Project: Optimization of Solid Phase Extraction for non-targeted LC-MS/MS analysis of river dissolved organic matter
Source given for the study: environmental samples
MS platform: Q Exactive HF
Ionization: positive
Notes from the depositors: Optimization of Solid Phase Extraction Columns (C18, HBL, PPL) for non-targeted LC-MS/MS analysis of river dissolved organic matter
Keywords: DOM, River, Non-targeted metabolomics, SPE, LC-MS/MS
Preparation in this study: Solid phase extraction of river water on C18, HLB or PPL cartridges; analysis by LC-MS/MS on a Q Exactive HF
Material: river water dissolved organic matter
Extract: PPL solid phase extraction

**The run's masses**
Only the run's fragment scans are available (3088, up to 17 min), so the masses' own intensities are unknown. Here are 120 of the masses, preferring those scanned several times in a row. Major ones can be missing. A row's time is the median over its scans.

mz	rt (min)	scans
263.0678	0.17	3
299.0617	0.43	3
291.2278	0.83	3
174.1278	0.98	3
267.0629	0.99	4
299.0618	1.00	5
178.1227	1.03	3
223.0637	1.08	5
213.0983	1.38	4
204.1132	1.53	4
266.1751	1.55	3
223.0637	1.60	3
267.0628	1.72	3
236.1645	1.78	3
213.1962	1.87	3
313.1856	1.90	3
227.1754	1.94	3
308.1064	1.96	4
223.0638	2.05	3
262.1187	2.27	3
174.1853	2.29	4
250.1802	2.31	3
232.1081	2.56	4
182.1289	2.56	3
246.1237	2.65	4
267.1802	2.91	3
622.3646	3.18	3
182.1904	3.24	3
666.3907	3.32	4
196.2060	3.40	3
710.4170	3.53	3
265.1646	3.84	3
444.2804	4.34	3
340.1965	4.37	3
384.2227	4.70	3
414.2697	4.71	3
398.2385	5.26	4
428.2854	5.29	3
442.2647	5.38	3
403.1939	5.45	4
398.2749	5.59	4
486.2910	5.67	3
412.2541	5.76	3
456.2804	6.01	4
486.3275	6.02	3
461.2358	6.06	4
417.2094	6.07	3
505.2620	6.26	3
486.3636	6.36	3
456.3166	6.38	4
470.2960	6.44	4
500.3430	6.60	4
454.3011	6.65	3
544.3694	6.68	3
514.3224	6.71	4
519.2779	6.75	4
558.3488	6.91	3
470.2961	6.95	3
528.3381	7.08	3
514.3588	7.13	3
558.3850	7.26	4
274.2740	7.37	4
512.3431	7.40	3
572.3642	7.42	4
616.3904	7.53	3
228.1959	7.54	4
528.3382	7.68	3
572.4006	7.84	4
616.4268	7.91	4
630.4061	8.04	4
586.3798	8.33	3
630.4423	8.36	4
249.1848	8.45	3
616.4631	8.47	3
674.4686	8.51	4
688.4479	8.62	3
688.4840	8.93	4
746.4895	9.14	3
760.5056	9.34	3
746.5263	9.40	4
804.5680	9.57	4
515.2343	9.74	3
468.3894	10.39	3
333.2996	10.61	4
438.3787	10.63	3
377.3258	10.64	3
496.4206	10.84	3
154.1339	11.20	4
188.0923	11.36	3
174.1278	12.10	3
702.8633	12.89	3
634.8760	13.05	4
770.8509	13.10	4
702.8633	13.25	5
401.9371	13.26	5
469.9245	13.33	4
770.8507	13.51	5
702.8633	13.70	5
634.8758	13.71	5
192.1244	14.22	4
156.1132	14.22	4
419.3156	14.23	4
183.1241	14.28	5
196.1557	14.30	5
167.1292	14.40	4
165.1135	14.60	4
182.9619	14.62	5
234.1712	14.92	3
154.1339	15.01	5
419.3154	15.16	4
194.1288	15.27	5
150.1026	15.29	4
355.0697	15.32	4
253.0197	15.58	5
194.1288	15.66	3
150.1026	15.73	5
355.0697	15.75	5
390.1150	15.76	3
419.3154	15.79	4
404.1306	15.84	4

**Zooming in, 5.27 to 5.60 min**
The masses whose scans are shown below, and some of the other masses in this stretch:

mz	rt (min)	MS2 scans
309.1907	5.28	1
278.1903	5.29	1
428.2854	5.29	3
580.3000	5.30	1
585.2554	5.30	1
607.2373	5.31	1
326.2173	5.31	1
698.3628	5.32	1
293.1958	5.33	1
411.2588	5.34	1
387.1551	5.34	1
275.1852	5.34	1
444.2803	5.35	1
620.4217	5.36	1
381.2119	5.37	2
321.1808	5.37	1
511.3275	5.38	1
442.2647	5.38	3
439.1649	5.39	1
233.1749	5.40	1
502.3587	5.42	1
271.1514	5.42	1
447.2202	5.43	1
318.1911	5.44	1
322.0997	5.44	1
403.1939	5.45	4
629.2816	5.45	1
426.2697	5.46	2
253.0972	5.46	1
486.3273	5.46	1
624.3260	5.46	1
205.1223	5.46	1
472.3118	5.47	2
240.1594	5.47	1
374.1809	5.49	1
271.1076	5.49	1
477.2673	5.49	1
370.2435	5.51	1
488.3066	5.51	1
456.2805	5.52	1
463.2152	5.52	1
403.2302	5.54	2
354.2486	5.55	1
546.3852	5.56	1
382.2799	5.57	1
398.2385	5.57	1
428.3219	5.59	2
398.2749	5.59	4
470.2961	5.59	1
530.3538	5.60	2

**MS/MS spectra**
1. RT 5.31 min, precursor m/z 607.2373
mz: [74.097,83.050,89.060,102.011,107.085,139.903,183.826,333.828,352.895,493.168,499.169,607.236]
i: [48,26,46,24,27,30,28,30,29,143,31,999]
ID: By mass alone: 107.085 C8H11+, 89.060 C4H9O2+, 74.097 C4H12N+. No formula scored well. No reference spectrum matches.

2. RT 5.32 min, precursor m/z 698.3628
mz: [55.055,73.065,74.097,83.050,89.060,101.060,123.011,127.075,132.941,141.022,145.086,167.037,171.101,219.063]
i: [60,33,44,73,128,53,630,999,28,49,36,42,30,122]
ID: Formula C39H45F2N7O3 ([M+H]+), rings plus double bonds: 20. No structure assigned.
Peak formulas, by exact mass:
- 127.075: C7H11O2+
- 101.060: C5H9O2+
- 83.050: C5H7O+
- 74.097: C4H12N+
- 55.055: C4H7+

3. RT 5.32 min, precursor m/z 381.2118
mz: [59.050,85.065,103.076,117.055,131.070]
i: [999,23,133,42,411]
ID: The ion is C17H33O9+. This ion alone may not settle the call.
Peak formulas, by exact mass:
- 131.070: C6H11O3+
- 117.055: C5H9O3+
- 103.076: C5H11O2+
- 59.050: C3H7O+

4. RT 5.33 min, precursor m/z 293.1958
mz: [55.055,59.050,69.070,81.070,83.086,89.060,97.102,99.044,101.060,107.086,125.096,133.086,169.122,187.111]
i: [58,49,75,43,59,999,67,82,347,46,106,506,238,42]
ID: C14H29O6+; most likely C14H28O6 as [M+H]+. No structure assigned.
Peak formulas, by exact mass:
- 133.086: C6H13O3+ loss of C8H16O3
- 125.096: C8H13O+
- 107.086: C8H11+
- 101.060: C5H9O2+ loss of C9H20O4
- 99.044: C5H7O2+
- 97.102: C7H13+ loss of C7H16O6
- 89.060: C4H9O2+
- 83.086: C6H11+
- 81.070: C6H9+
- 69.070: C5H9+
- 59.050: C3H7O+
- 55.055: C4H7+

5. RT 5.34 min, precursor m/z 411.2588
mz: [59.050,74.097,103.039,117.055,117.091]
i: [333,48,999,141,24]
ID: The ion is C19H39O9+. This ion alone may not settle the call.
Peak formulas, by exact mass:
- 117.055: C5H9O3+
- 103.039: C4H7O3+
- 59.050: C3H7O+

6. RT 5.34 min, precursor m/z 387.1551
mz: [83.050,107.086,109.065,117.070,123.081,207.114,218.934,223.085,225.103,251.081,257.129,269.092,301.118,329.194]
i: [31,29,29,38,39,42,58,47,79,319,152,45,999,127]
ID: Formula candidates: C20H23N2O6+, score 0.58. If right, neutral C20H22N2O6, [M+H]+. If C20H23N2O6+: peaks explained: 301.118 C16H17N2O4+, 269.092 C15H13N2O3+, 257.129 C15H17N2O2+, 251.081 C15H11N2O2+, 225.103 C14H13N2O+, 207.114 C11H15N2O2+. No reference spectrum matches.

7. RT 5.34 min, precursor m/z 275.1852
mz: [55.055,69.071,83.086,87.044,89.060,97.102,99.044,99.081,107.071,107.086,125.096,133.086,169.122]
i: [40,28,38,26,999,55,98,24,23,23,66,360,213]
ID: Comes out with scan 4, and together they fit one molecule, C14H28O6, as [M+H]+ there and [M+H-H2O]+ here. That would make the ion C14H27O5+.
Peak formulas, by exact mass:
- 169.122: C10H17O2+ loss of C4H10O3
- 133.086: C6H13O3+ loss of C8H14O2
- 125.096: C8H13O+ loss of C6H14O4
- 99.044: C5H7O2+ loss of C9H20O3
- 97.102: C7H13+ loss of C7H14O5
- 89.060: C4H9O2+ loss of C10H18O3
- 55.055: C4H7+
Candidates for C14H28O6 [M+H-H2O]+, with the chance of each:
- O=C(CCCCCCCO)OCCOCCOCCO (in silico): 0.09
- CCCCCC(O)CC(=O)OCCOCCOCCO (in silico): 0.04
- something else: 0.87

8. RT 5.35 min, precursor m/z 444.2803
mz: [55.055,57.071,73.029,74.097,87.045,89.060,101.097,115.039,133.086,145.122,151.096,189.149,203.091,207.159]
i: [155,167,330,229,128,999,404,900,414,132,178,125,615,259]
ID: Ion formula probably C19H42NO10+.
Peak formulas, by exact mass:
- 207.159: C10H23O4+
- 203.091: C9H15O5+
- 189.149: C10H21O3+
- 151.096: C6H15O4+
- 145.122: C8H17O2+
- 133.086: C6H13O3+
- 115.039: C5H7O3+
- 101.097: C6H13O+
- 89.060: C4H9O2+
- 87.045: C4H7O2+
- 73.029: C3H5O2+
- 57.071: C4H9+
- 55.055: C4H7+

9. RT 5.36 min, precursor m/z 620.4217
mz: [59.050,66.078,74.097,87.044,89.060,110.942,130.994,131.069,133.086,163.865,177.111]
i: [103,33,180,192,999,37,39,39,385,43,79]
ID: C28H62NO13+; most likely C28H58O13 as [M+NH4]+. No structure assigned.
Peak formulas, by exact mass:
- 133.086: C6H13O3+
- 89.060: C4H9O2+
- 87.044: C4H7O2+
- 59.050: C3H7O+

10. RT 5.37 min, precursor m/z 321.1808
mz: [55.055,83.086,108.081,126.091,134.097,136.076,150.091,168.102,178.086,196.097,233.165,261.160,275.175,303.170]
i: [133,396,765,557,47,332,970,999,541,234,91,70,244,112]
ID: C17H25N2O4+; most likely C17H24N2O4 as [M+H]+. No structure assigned.
Peak formulas, by exact mass:
- 303.170: C17H23N2O3+ loss of H2O
- 275.175: C16H23N2O2+ loss of CH2O2
- 261.160: C15H21N2O2+ loss of C2H4O2
- 233.165: C14H21N2O+ loss of C3H4O3
- 196.097: C10H14NO3+ loss of C7H11NO
- 178.086: C10H12NO2+ loss of C7H13NO2
- 168.102: C9H14NO2+ loss of C8H11NO2
- 150.091: C9H12NO+ loss of C8H13NO3
- 136.076: C8H10NO+ loss of C9H15NO3
- 134.097: C9H12N+ loss of C8H13NO4
- 126.091: C7H12NO+ loss of C10H13NO3
- 108.081: C7H10N+
- 83.086: C6H11+
- 55.055: C4H7+

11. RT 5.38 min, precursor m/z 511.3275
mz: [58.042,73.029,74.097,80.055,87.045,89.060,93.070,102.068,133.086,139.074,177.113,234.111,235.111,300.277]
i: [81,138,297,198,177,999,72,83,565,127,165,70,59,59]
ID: By mass alone: 133.086 C6H13O3+, 93.070 C7H9+, 89.060 C4H9O2+, 87.045 C4H7O2+. No formula scored well. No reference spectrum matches.

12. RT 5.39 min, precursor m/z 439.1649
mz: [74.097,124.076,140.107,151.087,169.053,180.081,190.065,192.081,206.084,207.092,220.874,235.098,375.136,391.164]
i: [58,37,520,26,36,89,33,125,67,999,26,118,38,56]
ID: C22H24ClN6O2+; most likely C22H23ClN6O2 as [M+H]+. No structure assigned.
Peak formulas, by exact mass:
- 235.098: C14H11N4+
- 207.092: C14H11N2+
- 192.081: C14H10N+
- 180.081: C13H10N+
- 140.107: C8H14NO+
- 74.097: C4H12N+
Candidates for C22H23ClN6O2 [M+H]+, with the chance of each:
- CC(O)CCc1nc(Cl)c(CO)n1Cc1ccc(-c2ccccc2-c2nn[nH]n2)cc1: 0.18
- CCCC(O)c1nc(Cl)c(CO)n1Cc1ccc(-c2ccccc2-c2nn[nH]n2)cc1: 0.05
- something else: 0.77

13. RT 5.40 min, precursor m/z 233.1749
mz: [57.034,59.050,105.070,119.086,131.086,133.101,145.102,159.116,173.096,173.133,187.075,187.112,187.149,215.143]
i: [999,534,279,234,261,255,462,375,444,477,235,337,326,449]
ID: Ion formula probably C12H25O4+.
Peak formulas, by exact mass:
- 145.102: C11H13+
- 133.101: C10H13+
- 131.086: C10H11+
- 119.086: C9H11+
- 105.070: C8H9+
- 59.050: C3H7O+ loss of C9H18O3
- 57.034: C3H5O+ loss of C9H20O3

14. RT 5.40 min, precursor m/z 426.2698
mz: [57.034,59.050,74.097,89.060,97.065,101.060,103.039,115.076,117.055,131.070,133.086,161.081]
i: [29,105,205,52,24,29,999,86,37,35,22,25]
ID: Ion formula probably C19H40NO9+.
Peak formulas, by exact mass:
- 115.076: C6H11O2+
- 103.039: C4H7O3+
- 89.060: C4H9O2+
- 59.050: C3H7O+

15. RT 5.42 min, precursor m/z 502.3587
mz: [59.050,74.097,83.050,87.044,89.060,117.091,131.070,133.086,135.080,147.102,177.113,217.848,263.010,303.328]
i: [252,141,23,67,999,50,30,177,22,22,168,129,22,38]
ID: Ion formula probably C23H52NO10+.
Peak formulas, by exact mass:
- 177.113: C8H17O4+
- 133.086: C6H13O3+
- 117.091: C6H13O2+
- 89.060: C4H9O2+
- 87.044: C4H7O2+
- 59.050: C3H7O+
Candidates for C23H48O10 [M+NH4]+, with the chance of each:
- CCCCCOCCOCCOCCOCCOCCOCCOCCOCCOCCO: 0.06
- COCCOCCOCCOCCOCCOCCOCCOCCOCCOC(C)(C)C (in silico): 0.04
- CCCCOCCOCCOCCOCCOCCOCCOCCOCCOCCOC: 0.03
- CCC(C)COCCOCCOCCOCCOCCOCCOCCOCCOCCO: 0.03
- CC(C)(C)OCCCOCCOCCOCCOCCOCCOCCOCCOCCO (in silico): 0.03
- something else: 0.81

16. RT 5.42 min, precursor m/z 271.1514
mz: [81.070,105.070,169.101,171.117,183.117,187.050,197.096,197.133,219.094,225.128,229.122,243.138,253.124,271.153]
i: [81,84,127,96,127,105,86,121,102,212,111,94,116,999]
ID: By mass alone: 171.117 C13H15+, 169.101 C13H13+, 105.070 C8H9+, 81.070 C6H9+. No formula scored well. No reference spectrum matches.

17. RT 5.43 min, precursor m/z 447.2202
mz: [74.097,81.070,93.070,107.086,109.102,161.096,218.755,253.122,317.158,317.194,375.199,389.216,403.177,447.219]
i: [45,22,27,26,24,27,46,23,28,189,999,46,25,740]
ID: C19H36NaO10+; most likely C19H36O10 as [M+Na]+. No structure assigned.
Peak formulas, by exact mass:
- 447.219: C19H36NaO10+ precursor
- 389.216: C17H34NaO8+ loss of C2H2O2
- 375.199: C16H32NaO8+ loss of C3H4O2
- 317.194: C14H30NaO6+ loss of C5H6O4
Candidates for C19H36O10 [M+Na]+, with the chance of each:
- C=COCCOCCOCCOCCOCCOCCOCCOCCC(=O)O: 0.28
- something else: 0.72

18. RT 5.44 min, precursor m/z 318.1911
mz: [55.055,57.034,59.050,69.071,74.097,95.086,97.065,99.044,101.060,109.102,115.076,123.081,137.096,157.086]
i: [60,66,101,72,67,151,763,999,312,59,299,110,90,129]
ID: C15H28NO6+; most likely C15H24O6 as [M+NH4]+. No structure assigned.
Peak formulas, by exact mass:
- 157.086: C8H13O3+ loss of C7H15NO3
- 137.096: C9H13O+ loss of C6H15NO5
- 123.081: C8H11O+ loss of C7H17NO5
- 115.076: C6H11O2+
- 109.102: C8H13+
- 101.060: C5H9O2+
- 99.044: C5H7O2+
- 97.065: C6H9O+
- 95.086: C7H11+
- 69.071: C5H9+
- 59.050: C3H7O+
- 57.034: C3H5O+
- 55.055: C4H7+
Candidates for C15H24O6 [M+NH4]+, with the chance of each:
- CC=COC1C(C2COC(C)(C)O2)OC2OC(C)(C)OC21: 0.11
- something else: 0.89

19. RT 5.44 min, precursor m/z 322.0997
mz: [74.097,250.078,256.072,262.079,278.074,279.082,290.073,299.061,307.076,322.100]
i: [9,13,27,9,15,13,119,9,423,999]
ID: C15H14F2N3O3+; most likely C15H13F2N3O3 as [M+H]+. No structure assigned.
Peak formulas, by exact mass:
- 322.100: C15H14F2N3O3+ precursor
- 307.076: C14H11F2N3O3+•
- 290.073: C14H10F2N3O2+ loss of CH4O
- 256.072: C13H10N3O3+ loss of C2H4F2

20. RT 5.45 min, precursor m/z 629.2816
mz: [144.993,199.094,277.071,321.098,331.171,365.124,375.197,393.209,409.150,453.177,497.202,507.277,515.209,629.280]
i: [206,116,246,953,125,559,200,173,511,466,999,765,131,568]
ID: C25H50NaO14S+; most likely C25H50O14S as [M+Na]+. No structure assigned. This ion alone may not settle the call.
Peak formulas, by exact mass:
- 629.280: C25H50NaO14S+ precursor
- 507.277: C22H44NaO11+ loss of C3H6O3S
- 497.202: C19H38NaO11S+ loss of C6H12O3
- 453.177: C17H34NaO10S+ loss of C8H16O4
- 365.124: C13H26NaO8S+
- 199.094: C8H16NaO4+
- 144.993: C3H6NaO3S+

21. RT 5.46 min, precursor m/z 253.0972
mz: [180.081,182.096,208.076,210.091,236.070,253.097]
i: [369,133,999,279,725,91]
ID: C15H13N2O2+; most likely C15H12N2O2 as [M+H]+. No structure assigned.
Peak formulas, by exact mass:
- 253.097: C15H13N2O2+ precursor
- 236.070: C15H10NO2+ loss of NH3
- 210.091: C14H12NO+ loss of HNCO
- 208.076: C14H10NO+ loss of CH3NO
- 182.096: C13H12N+ loss of C2HNO2
- 180.081: C13H10N+ loss of C2H3NO2

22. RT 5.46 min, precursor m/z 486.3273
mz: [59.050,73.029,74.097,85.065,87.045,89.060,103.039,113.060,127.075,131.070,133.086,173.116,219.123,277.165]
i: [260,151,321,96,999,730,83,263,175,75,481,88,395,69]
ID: Ion formula probably C22H48NO10+. This spectrum alone may not be enough to confirm it.
Peak formulas, by exact mass:
- 219.123: C10H19O5+
- 133.086: C6H13O3+
- 131.070: C6H11O3+
- 127.075: C7H11O2+
- 113.060: C6H9O2+
- 103.039: C4H7O3+
- 89.060: C4H9O2+
- 87.045: C4H7O2+
- 85.065: C5H9O+
- 73.029: C3H5O2+
- 59.050: C3H7O+

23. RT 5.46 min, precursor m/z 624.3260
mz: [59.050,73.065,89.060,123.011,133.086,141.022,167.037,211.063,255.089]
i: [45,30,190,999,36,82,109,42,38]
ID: Elutes with scan 20, and together they fit one molecule, C25H50O14S, as [M+Na]+ there and [M+NH4]+ here. That would make the ion C25H54NO14S+.
Peak formulas, by exact mass:
- 211.063: C7H15O5S+
- 167.037: C5H11O4S+
- 141.022: C3H9O4S+
- 123.011: C3H7O3S+
- 89.060: C4H9O2+
- 59.050: C3H7O+
Candidates for C25H50O14S [M+NH4]+, with the chance of each:
- CC(C)(C)OC(=O)COCCOCCOCCOCCOCCOCCOCCOCCOCCOS(C)(=O)=O (in silico): 0.15
- something else: 0.85

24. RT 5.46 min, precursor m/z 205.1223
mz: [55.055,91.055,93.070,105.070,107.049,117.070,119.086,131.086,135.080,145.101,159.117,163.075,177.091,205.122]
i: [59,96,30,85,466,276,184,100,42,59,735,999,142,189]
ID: The ion is C13H17O2+. Class: Phenylpropanoic acids.
Peak formulas, by exact mass:
- 205.122: C13H17O2+ precursor
- 177.091: C11H13O2+ loss of C2H4
- 163.075: C10H11O2+ loss of C3H6
- 159.117: C12H15+ loss of CH2O2
- 145.101: C11H13+ loss of C2H4O2
- 135.080: C9H11O+ loss of C4H6O
- 131.086: C10H11+ loss of C3H6O2
- 119.086: C9H11+ loss of C4H6O2
- 117.070: C9H9+ loss of C4H8O2
- 107.049: C7H7O+ loss of C6H10O
- 105.070: C8H9+ loss of C5H8O2
- 91.055: C7H7+ loss of C6H10O2
- 55.055: C4H7+ loss of C9H10O2

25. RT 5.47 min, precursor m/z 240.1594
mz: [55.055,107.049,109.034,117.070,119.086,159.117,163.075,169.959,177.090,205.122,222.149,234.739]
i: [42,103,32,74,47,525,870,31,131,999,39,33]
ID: [M+NH4]+ of C13H18O3, probably 2-Hydroxyibuprofen, CC(C(=O)O)c1ccc(CC(C)(C)O)cc1. Class: Phenylpropanoic acids.
Peak formulas, by exact mass:
- 205.122: C13H17O2+ loss of H2O + NH3
- 177.090: C11H13O2+
- 163.075: C10H11O2+ (*Cc1ccc(C(C)C(=O)O)cc1)
- 159.117: C12H15+
- 119.086: C9H11+ loss of C4H11NO3
- 117.070: C9H9+
- 107.049: C7H7O+ loss of C6H15NO2
- 55.055: C4H7+ loss of C9H15NO3
Candidates for C13H18O3 [M+NH4]+, with the chance of each:
- 2-Hydroxyibuprofen, CC(C(=O)O)c1ccc(CC(C)(C)O)cc1: 0.81
- something else: 0.19

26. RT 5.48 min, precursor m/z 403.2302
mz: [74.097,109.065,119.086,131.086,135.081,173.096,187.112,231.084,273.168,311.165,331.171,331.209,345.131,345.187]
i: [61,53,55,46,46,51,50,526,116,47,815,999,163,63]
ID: By mass alone: 119.086 C9H11+, 109.065 C7H9O+, 74.097 C4H12N+. No formula scored well. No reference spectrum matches.

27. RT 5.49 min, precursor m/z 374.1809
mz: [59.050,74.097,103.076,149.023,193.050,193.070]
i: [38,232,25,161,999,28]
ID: Ion formula probably C17H28NO8+.
Peak formulas, by exact mass:
- 193.050: C10H9O4+
- 149.023: C8H5O3+
- 74.097: C4H12N+

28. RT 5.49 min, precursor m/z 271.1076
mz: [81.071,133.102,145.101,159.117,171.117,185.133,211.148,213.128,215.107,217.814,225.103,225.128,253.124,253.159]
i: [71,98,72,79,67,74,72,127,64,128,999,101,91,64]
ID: The ion is C15H15N2O3+. This ion alone may not settle the call.
Peak formulas, by exact mass:
- 225.103: C14H13N2O+ loss of CH2O2
- 215.107: C14H15O2+ loss of CN2O
- 171.117: C13H15+ loss of C2N2O3
- 159.117: C12H15+ loss of C3N2O3
- 145.101: C11H13+ loss of C4H2N2O3
- 81.071: C6H9+ loss of C9H6N2O3

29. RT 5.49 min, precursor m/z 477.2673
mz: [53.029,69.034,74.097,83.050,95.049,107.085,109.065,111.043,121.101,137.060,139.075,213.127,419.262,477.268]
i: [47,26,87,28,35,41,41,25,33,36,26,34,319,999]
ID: C21H42NaO10+; most likely C21H42O10 as [M+Na]+. No structure assigned. This ion alone may not settle the call.
Peak formulas, by exact mass:
- 477.268: C21H42NaO10+ precursor
- 419.262: C19H40NaO8+ loss of C2H2O2
- 213.127: C15H17O+
- 137.060: C8H9O2+
- 121.101: C9H13+
- 111.043: C6H7O2+
- 109.065: C7H9O+
- 107.085: C8H11+
- 95.049: C6H7O+
- 83.050: C5H7O+
- 69.034: C4H5O+

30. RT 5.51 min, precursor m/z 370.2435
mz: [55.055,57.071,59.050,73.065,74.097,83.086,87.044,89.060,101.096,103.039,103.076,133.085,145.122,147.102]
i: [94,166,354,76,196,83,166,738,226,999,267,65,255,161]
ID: [M+NH4]+ of C16H32O8; best candidate, uncertain: CCCCOCCOCCOCCOCCOCCOCC(=O)O.
Peak formulas, by exact mass:
- 147.102: C7H15O3+
- 145.122: C8H17O2+
- 133.085: C6H13O3+
- 103.076: C5H11O2+
- 103.039: C4H7O3+
- 101.096: C6H13O+
- 89.060: C4H9O2+
- 87.044: C4H7O2+
- 83.086: C6H11+
- 73.065: C4H9O+
- 59.050: C3H7O+
- 57.071: C4H9+
- 55.055: C4H7+
Candidates for C16H32O8 [M+NH4]+, with the chance of each:
- CCCCOCCOCCOCCOCCOCCOCC(=O)O: 0.63
- CC(C)(C)OC(=O)COCCOCCOCCOCCOCCO: 0.03
- something else: 0.34

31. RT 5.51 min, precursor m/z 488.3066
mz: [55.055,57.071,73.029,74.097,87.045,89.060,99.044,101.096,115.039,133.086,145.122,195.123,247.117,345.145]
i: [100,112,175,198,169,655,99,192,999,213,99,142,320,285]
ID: C21H46NO11+; most likely C21H42O11 as [M+NH4]+. No structure assigned.
Peak formulas, by exact mass:
- 247.117: C11H19O6+
- 195.123: C8H19O5+
- 145.122: C8H17O2+
- 133.086: C6H13O3+
- 115.039: C5H7O3+
- 101.096: C6H13O+
- 99.044: C5H7O2+
- 89.060: C4H9O2+
- 87.045: C4H7O2+
- 73.029: C3H5O2+
- 57.071: C4H9+
- 55.055: C4H7+

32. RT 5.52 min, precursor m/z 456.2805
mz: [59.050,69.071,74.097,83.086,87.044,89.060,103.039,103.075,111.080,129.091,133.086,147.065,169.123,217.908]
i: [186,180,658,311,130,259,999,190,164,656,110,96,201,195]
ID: By mass alone: 169.123 C10H17O2+, 133.086 C6H13O3+, 129.091 C7H13O2+, 111.080 C7H11O+, 103.075 C5H11O2+, 103.039 C4H7O3+, 89.060 C4H9O2+, 87.044 C4H7O2+, 83.086 C6H11+. No formula scored well. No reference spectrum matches.

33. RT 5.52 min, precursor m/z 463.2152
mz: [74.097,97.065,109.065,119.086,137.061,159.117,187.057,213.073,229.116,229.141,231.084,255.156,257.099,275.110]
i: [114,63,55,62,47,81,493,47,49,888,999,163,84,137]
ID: Ion formula probably C19H36NaO11+. This ion alone may not settle the call.
Peak formulas, by exact mass:
- 275.110: C10H20NaO7+ loss of C9H16O4
- 255.156: C12H24NaO4+
- 231.084: C8H16NaO6+
- 229.141: C10H22NaO4+
- 213.073: C8H14NaO5+
- 187.057: C6H12NaO5+
- 159.117: C12H15+
- 137.061: C8H9O2+
- 119.086: C9H11+
- 109.065: C7H9O+
- 97.065: C6H9O+

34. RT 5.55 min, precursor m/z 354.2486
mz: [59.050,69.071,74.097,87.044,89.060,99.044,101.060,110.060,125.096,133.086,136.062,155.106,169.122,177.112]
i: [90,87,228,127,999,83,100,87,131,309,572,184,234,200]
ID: The ion is C16H36NO7+.
Peak formulas, by exact mass:
- 177.112: C8H17O4+ loss of C8H19NO3
- 169.122: C10H17O2+
- 155.106: C9H15O2+
- 133.086: C6H13O3+
- 125.096: C8H13O+
- 101.060: C5H9O2+
- 99.044: C5H7O2+
- 89.060: C4H9O2+
- 87.044: C4H7O2+
- 69.071: C5H9+
- 59.050: C3H7O+

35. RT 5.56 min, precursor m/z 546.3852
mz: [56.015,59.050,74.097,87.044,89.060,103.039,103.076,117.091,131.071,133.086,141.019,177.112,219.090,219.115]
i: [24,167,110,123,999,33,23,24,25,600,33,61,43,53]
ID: C25H56NO11+; most likely C25H52O11 as [M+NH4]+. No structure assigned. Class: Organooxygen compounds.
Peak formulas, by exact mass:
- 177.112: C8H17O4+
- 133.086: C6H13O3+
- 89.060: C4H9O2+
- 87.044: C4H7O2+
- 59.050: C3H7O+
Candidates for C25H52O11 [M+NH4]+, with the chance of each:
- CC(CO)OCC(C)OCC(C)OCC(C)OCC(C)OCCOCCOCCOCCOCCO (in silico): 0.11
- CC(O)COC(C)COC(C)COC(C)COC(C)COCCOCCOCCOCCOCCO (in silico): 0.05
- something else: 0.84

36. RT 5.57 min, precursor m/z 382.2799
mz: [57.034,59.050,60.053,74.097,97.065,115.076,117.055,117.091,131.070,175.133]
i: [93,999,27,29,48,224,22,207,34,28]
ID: C18H40NO7+; most likely C18H36O7 as [M+NH4]+. No structure assigned. Class: Organooxygen compounds.
Peak formulas, by exact mass:
- 117.091: C6H13O2+
- 115.076: C6H11O2+
- 97.065: C6H9O+
- 59.050: C3H7O+
- 57.034: C3H5O+

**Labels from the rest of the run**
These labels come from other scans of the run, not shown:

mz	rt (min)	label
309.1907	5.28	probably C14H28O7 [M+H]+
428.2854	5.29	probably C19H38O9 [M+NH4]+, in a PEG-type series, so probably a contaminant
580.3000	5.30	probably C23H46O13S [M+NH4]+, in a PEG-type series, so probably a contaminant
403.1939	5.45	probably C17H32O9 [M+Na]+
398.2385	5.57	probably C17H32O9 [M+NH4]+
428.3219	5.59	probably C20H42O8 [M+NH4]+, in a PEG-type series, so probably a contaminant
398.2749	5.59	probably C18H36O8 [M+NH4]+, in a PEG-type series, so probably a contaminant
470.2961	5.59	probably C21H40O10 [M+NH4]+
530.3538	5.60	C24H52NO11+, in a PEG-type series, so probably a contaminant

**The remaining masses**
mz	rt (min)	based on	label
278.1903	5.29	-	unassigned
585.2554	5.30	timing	probably [M+Na]+ of the molecule that gives 580.3000 (C23H46O13S), in a PEG-type series, so probably a contaminant
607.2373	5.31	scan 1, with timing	probably [M+2Na-H]+ of the molecule that gives 580.3000 (C23H46O13S), in a PEG-type series, so probably a contaminant
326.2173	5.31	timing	probably [M+NH4]+ of the molecule that gives 309.1907 (C14H28O7)
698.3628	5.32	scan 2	probably C39H45F2N7O3 [M+H]+
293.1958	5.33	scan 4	probably C14H28O6 [M+H]+
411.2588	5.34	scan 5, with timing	probably [M+H]+ of the molecule that gives 428.2854 (C19H38O9), in a PEG-type series, so probably a contaminant
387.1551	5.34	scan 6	unassigned
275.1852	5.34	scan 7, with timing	probably [M+H-H2O]+ of the molecule that gives 293.1958 (C14H28O6)
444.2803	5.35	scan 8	tentatively C19H42NO10+
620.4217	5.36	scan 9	probably C28H58O13 [M+NH4]+
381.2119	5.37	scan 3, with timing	probably [M+H]+ of the molecule that gives 403.1939 (C17H32O9)
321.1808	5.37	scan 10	probably C17H24N2O4 [M+H]+
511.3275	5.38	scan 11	unassigned
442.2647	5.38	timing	probably [M+NH4]+ of the molecule that gives 447.2202 (C19H36O10)
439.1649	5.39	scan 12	probably C22H23ClN6O2 [M+H]+
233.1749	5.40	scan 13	tentatively C12H25O4+
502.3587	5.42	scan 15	tentatively C23H52NO10+, in a PEG-type series, so probably a contaminant
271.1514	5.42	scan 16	unassigned
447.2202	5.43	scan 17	probably C19H36O10 [M+Na]+
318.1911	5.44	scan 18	probably C15H24O6 [M+NH4]+
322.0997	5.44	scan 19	probably C15H13F2N3O3 [M+H]+
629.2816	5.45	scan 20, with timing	probably [M+Na]+ of the molecule that gives 624.3260 (C25H50O14S), in a PEG-type series, so probably a contaminant
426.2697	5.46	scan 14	tentatively C19H40NO9+
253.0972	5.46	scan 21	probably C15H12N2O2 [M+H]+
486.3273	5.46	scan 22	tentatively C22H48NO10+, in a PEG-type series, so probably a contaminant
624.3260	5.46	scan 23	probably C25H50O14S [M+NH4]+, in a PEG-type series, so probably a contaminant
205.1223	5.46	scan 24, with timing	probably [M+H-H2O]+ of the molecule that gives 240.1594 (likely 2-Hydroxyibuprofen)
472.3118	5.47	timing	probably [M+NH4]+ of the molecule that gives 477.2673 (C21H42O10)
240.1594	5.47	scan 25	likely 2-Hydroxyibuprofen, C13H18O3 [M+NH4]+
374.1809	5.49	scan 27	tentatively C17H28NO8+
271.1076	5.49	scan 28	probably C15H15N2O3+
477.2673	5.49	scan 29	probably C21H42O10 [M+Na]+
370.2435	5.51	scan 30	tentatively CCCCOCCOCCOCCOCCOCCOCC(=O)O, C16H32O8 [M+NH4]+, usually a lab contaminant
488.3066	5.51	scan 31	probably C21H42O11 [M+NH4]+
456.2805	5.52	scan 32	unassigned
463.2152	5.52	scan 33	tentatively C19H36NaO11+
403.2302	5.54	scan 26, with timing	probably [M+Na]+ of the molecule that gives 398.2749 (C18H36O8), in a PEG-type series, so probably a contaminant
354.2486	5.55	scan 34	C16H36NO7+, in a PEG-type series, so probably a contaminant
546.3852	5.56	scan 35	probably C25H52O11 [M+NH4]+, in a PEG-type series, so probably a contaminant
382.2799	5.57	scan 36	probably C18H36O7 [M+NH4]+

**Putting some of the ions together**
- At 5.28 min, 2 masses probably come from one molecule, C14H28O7: 309.1907 [M+H]+ and 326.2173 [M+NH4]+.
- At 5.29 min, 2 masses probably come from one molecule, C19H38O9, in a PEG-type series, so probably a contaminant: 428.2854 [M+NH4]+ and 411.2588 [M+H]+.
- At 5.30 min, 3 masses probably come from one molecule, C23H46O13S, in a PEG-type series, so probably a contaminant: 580.3000 [M+NH4]+, 585.2554 [M+Na]+ and 607.2373 [M+2Na-H]+.
- At 5.33 min, 2 masses probably come from one molecule, C14H28O6: 293.1958 [M+H]+ and 275.1852 [M+H-H2O]+.
- At 5.43 min, 2 masses probably come from one molecule, C19H36O10: 447.2202 [M+Na]+ and 442.2647 [M+NH4]+.
- At 5.45 min, 2 masses probably come from one molecule, C17H32O9: 403.1939 [M+Na]+ and 381.2119 [M+H]+.
- At 5.46 min, 2 masses probably come from one molecule, C25H50O14S, in a PEG-type series, so probably a contaminant: 624.3260 [M+NH4]+ and 629.2816 [M+Na]+.
- At 5.47 min, 2 masses probably come from one molecule, likely 2-Hydroxyibuprofen (C13H18O3): 240.1594 [M+NH4]+ and 205.1223 [M+H-H2O]+.
- At 5.49 min, 2 masses probably come from one molecule, C21H42O10: 477.2673 [M+Na]+ and 472.3118 [M+NH4]+.
- At 5.59 min, 2 masses probably come from one molecule, C18H36O8, in a PEG-type series, so probably a contaminant: 398.2749 [M+NH4]+ and 403.2302 [M+Na]+.